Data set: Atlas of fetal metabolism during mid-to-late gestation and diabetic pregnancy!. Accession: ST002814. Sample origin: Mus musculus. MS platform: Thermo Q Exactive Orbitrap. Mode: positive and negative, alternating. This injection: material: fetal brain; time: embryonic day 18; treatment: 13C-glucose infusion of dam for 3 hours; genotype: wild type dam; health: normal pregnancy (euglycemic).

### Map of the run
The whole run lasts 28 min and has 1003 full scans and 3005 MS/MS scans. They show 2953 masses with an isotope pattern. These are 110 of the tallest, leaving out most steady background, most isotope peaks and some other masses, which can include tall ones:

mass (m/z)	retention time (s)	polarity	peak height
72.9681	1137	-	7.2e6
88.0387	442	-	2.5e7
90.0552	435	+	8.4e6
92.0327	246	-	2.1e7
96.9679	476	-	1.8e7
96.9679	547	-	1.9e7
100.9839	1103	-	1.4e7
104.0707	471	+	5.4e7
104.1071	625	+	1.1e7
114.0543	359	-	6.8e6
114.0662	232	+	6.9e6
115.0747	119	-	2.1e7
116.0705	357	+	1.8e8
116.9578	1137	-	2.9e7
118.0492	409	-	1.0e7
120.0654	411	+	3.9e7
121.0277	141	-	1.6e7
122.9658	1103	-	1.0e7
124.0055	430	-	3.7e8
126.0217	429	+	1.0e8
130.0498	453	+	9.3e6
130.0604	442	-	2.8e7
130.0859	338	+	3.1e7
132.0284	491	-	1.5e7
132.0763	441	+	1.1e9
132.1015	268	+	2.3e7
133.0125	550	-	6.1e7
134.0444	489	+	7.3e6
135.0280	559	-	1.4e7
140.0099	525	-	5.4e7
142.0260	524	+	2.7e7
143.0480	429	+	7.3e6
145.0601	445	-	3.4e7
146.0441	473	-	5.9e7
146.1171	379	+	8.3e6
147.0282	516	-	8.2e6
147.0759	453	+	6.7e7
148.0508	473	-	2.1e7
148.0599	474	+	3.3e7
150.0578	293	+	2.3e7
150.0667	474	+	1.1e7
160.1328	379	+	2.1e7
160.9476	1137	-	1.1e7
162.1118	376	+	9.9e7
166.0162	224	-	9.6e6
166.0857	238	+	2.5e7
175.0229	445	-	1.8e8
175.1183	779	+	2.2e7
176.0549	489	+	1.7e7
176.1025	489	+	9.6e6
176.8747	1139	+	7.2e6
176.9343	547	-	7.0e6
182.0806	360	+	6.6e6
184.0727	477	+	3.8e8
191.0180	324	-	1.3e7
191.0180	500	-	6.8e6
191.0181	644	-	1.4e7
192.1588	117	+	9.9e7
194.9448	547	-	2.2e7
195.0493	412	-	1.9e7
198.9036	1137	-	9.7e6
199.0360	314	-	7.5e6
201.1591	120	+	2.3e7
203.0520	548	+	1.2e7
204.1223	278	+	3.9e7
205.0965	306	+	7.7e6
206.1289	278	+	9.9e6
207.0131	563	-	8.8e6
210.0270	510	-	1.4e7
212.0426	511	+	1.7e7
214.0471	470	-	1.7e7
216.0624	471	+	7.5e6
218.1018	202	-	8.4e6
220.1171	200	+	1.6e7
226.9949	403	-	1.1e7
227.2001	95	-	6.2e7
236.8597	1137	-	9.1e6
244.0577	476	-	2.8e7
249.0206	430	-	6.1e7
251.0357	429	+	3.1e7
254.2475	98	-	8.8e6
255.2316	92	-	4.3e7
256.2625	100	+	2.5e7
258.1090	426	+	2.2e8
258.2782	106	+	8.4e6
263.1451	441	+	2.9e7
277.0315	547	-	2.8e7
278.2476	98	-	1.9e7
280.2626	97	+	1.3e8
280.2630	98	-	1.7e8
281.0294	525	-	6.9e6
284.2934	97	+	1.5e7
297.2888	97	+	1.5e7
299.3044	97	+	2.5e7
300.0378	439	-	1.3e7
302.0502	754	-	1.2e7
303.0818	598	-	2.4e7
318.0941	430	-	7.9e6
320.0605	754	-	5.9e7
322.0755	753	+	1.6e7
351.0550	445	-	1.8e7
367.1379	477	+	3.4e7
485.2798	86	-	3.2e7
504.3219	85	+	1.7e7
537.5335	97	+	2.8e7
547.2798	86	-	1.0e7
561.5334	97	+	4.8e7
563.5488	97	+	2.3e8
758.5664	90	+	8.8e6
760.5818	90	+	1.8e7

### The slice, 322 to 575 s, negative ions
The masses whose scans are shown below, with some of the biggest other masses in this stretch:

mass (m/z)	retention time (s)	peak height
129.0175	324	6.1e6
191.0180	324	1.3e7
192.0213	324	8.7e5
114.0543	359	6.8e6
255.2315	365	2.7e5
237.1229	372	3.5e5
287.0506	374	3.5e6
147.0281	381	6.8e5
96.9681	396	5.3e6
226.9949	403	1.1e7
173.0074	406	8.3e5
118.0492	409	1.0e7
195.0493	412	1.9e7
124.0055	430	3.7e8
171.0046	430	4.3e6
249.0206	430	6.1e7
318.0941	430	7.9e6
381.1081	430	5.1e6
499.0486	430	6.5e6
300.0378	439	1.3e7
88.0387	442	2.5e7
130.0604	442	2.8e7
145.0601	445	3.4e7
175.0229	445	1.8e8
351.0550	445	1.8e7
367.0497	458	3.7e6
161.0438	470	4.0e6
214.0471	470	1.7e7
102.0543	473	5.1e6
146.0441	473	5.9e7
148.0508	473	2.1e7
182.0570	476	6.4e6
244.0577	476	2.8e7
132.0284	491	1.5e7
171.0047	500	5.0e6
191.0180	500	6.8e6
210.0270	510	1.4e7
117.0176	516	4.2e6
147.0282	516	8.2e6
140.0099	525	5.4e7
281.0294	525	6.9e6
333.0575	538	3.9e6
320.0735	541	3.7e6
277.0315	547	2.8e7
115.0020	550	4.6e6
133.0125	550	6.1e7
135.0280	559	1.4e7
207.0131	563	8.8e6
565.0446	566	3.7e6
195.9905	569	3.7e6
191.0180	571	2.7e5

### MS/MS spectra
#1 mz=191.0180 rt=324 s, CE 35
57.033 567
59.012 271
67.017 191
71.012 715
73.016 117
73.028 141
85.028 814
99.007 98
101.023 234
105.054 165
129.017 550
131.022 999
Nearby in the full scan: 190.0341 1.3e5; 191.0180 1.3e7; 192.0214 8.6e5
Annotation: Tentative composition C6H7O7-. A better scan would help confirm this. Some main peaks are unassigned, so the spectrum may be mixed.

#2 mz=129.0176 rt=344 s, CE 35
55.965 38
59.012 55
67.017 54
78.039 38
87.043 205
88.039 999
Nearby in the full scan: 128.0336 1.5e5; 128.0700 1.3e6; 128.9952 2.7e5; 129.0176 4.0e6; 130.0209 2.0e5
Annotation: Ion formula C5H5O4-; adduct and structure open. A better scan would help confirm this. Some main peaks are unassigned, so the spectrum may be mixed.

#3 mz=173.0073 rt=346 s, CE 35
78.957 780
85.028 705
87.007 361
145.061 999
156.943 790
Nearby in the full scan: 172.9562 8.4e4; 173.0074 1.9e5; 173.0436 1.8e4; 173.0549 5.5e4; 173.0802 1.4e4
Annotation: Ion formula C6H5O6-; adduct and structure open. A better scan would help confirm this. Some main peaks are unassigned, so the spectrum may be mixed.

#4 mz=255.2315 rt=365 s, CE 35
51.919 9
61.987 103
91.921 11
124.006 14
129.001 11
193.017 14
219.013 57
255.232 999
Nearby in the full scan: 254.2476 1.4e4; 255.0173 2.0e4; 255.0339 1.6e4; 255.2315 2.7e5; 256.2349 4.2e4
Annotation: Ion formula C16H31O2-; adduct and structure open. A better scan would help confirm this.

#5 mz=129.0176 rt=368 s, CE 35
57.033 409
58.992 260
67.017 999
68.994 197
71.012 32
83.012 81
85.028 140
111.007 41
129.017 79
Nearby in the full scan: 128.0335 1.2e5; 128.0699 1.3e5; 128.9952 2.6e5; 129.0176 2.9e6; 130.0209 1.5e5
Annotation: Ion formula C5H5O4-; adduct and structure open. A better scan would help confirm this. Some main peaks are unassigned, so the spectrum may be mixed.

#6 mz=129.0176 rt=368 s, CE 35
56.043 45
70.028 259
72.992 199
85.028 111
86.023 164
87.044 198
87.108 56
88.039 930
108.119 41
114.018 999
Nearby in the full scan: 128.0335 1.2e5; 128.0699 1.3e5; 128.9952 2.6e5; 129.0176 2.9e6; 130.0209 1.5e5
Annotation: Ion formula C5H5O4-; adduct and structure open. A better scan would help confirm this. Some main peaks are unassigned, so the spectrum may be mixed.

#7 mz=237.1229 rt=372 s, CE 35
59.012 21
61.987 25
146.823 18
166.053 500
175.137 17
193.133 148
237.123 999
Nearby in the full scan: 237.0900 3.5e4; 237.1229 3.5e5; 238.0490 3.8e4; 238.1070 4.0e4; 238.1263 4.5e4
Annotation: Tentative composition C12H17N2O3-. A better scan would help confirm this.

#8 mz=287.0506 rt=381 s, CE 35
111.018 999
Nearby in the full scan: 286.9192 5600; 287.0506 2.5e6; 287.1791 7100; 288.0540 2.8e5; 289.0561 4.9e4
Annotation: Tentative composition C10H11N2O8-. Estimated probability 0.76.
Chance of each structure for C10H12N2O8 [M-H]-:
Orotidine, O=C(O)c1cc(=O)[nH]c(=O)n1C1OC(CO)C(O)C1O: 0.16
not listed: 0.84

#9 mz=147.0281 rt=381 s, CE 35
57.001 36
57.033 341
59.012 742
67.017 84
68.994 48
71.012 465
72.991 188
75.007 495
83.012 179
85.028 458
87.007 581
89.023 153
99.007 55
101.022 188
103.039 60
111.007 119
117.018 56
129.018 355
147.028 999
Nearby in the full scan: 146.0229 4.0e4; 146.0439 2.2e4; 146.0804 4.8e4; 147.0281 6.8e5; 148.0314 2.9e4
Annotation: Losses from the precursor: H2O to 129.018, CH2O2 to 101.022, C2H4O2 to 87.007, CH2O2 + H2O to 83.012. Low-mass fragments fit 103.039 C4H7O3-. No formula scored well. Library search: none.

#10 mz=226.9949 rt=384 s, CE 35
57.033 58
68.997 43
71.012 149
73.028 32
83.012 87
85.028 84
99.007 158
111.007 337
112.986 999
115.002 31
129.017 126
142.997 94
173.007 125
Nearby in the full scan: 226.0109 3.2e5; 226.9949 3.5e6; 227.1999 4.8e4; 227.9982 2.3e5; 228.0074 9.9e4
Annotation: Tentative composition C6H8ClO7-. This ion alone may not settle the call. Some main peaks are unassigned, so the spectrum may be mixed.

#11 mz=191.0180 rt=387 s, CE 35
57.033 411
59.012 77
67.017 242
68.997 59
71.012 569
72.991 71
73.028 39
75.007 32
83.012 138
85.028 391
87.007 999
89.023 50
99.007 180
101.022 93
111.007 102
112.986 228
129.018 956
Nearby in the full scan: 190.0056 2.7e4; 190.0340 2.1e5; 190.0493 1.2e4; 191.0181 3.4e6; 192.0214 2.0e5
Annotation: Ion formula C6H7O7-; adduct and structure open. Some main peaks are unassigned, so the spectrum may be mixed.

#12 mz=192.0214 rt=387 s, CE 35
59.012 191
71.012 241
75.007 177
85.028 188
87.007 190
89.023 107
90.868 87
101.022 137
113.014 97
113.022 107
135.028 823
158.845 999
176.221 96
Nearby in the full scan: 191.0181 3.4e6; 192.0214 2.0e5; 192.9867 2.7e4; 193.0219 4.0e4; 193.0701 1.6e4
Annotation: Tentative composition C6H7O7-. The selected precursor is its M+1 isotope peak.

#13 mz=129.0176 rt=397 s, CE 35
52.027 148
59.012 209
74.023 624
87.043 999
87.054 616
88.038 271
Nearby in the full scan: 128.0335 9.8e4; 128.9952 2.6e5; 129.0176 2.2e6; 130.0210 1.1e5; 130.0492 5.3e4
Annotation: Tentative composition C5H5O4-. A better scan would help confirm this. Some main peaks are unassigned, so the spectrum may be mixed.

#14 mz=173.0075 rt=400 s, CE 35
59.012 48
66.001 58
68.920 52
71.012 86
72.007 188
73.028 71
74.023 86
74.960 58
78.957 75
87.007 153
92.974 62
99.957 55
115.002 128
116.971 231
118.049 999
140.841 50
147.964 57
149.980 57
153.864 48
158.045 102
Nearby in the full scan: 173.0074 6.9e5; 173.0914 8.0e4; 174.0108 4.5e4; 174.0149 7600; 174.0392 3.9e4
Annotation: Ion formula C6H5O6-; adduct and structure open. A better scan would help confirm this. Some main peaks are unassigned, so the spectrum may be mixed.

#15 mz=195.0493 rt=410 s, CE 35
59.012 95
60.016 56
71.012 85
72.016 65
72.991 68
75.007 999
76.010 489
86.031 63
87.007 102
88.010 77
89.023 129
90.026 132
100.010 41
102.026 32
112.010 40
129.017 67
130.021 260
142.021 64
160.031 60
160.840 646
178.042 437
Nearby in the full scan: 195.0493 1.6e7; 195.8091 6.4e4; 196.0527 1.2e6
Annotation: Ion formula C6H11O7-; adduct and structure open. A better scan would help confirm this. Some main peaks are unassigned, so the spectrum may be mixed.

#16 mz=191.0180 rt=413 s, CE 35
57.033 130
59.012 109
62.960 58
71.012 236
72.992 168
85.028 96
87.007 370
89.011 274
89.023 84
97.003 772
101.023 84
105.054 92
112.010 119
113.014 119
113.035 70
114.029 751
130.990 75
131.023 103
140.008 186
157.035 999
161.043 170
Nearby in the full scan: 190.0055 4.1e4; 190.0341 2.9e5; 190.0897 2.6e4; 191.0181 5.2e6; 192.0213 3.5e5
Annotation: Ion formula C6H7O7-; adduct and structure open. A better scan would help confirm this. Some main peaks are unassigned, so the spectrum may be mixed.

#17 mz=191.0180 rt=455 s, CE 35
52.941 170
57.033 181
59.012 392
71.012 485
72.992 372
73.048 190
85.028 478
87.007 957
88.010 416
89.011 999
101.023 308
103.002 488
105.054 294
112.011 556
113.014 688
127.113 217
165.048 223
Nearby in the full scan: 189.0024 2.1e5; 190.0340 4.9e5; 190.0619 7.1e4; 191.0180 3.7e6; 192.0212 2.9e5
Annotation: Tentative composition C6H7O7-. Some main peaks are unassigned, so the spectrum may be mixed.

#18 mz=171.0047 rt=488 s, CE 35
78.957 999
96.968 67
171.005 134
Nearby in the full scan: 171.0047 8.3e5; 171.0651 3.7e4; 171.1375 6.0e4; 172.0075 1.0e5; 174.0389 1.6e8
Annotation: C3H8O6P-; most likely C3H9O6P as [M-H]-. No structure assigned. Some main peaks are unassigned, so the spectrum may be mixed.

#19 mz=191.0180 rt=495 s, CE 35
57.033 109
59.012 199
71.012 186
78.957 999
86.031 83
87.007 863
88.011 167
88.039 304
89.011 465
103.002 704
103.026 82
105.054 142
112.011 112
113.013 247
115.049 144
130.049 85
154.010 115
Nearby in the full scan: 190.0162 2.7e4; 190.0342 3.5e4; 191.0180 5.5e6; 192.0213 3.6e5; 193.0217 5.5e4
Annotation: Ion formula C6H7O7-; adduct and structure open. A better scan would help confirm this. Some main peaks are unassigned, so the spectrum may be mixed.

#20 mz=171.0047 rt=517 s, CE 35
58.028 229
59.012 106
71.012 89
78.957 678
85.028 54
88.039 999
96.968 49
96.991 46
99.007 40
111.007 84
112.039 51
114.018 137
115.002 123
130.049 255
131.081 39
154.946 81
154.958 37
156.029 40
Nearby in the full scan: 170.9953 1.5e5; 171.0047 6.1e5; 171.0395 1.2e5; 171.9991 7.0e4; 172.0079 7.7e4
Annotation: Ion formula C3H8O6P-; adduct and structure open. A better scan would help confirm this. Some main peaks are unassigned, so the spectrum may be mixed.

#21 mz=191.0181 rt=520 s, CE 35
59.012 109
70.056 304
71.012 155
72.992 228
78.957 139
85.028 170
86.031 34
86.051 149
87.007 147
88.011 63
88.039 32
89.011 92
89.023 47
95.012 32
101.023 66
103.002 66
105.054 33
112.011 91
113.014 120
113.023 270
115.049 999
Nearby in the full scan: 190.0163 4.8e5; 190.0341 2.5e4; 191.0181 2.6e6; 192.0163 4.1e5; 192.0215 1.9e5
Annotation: Tentative composition C6H7O7-. A better scan would help confirm this. Some main peaks are unassigned, so the spectrum may be mixed.

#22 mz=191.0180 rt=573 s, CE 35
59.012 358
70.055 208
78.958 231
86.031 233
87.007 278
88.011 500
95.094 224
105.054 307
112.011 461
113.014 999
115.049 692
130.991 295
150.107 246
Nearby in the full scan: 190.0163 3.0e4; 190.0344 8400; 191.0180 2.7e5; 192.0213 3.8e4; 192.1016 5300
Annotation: Ion formula C6H7O7-; adduct and structure open. A better scan would help confirm this. Some main peaks are unassigned, so the spectrum may be mixed.

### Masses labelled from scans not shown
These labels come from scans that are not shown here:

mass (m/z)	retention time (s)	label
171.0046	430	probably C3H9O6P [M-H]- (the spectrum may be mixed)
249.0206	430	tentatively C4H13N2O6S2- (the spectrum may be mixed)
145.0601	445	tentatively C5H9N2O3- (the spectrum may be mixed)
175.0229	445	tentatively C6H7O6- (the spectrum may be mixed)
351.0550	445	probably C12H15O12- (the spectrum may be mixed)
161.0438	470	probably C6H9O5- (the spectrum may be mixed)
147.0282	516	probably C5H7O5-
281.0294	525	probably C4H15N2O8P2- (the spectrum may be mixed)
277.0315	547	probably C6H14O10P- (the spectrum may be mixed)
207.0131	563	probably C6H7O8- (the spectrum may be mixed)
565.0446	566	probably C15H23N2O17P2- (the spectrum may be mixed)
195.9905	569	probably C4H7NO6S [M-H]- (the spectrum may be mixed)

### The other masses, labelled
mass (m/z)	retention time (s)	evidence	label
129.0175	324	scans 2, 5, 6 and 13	probably C5H5O4- (the spectrum may be mixed)
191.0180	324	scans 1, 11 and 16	tentatively C6H7O7- (the spectrum may be mixed)
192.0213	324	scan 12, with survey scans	probably an isotope peak of 191.0180
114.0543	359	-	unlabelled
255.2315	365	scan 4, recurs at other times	probably C16H31O2- (perhaps background, or a peak's tail)
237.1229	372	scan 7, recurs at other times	tentatively C12H17N2O3- (perhaps background, or a peak's tail)
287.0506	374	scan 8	tentatively C10H11N2O8-
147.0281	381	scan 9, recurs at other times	unlabelled (perhaps background, or a peak's tail)
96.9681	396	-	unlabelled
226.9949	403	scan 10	tentatively C6H8ClO7- (the spectrum may be mixed)
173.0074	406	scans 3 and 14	probably C6H5O6- (the spectrum may be mixed)
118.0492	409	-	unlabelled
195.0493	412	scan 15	probably C6H11O7- (the spectrum may be mixed)
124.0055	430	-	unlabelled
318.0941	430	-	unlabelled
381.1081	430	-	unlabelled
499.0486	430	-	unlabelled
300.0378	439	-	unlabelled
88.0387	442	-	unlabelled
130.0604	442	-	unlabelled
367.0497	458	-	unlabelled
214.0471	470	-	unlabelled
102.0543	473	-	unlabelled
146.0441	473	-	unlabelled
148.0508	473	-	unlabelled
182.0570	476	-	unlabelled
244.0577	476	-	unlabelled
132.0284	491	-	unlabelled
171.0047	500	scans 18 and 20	probably C3H9O6P [M-H]- (the spectrum may be mixed)
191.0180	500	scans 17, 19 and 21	tentatively C6H7O7- (the spectrum may be mixed)
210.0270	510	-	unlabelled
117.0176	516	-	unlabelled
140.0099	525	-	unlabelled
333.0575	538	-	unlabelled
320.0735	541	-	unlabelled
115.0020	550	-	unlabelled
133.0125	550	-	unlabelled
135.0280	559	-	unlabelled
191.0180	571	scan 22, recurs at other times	probably C6H7O7- (the spectrum may be mixed) (perhaps background, or a peak's tail)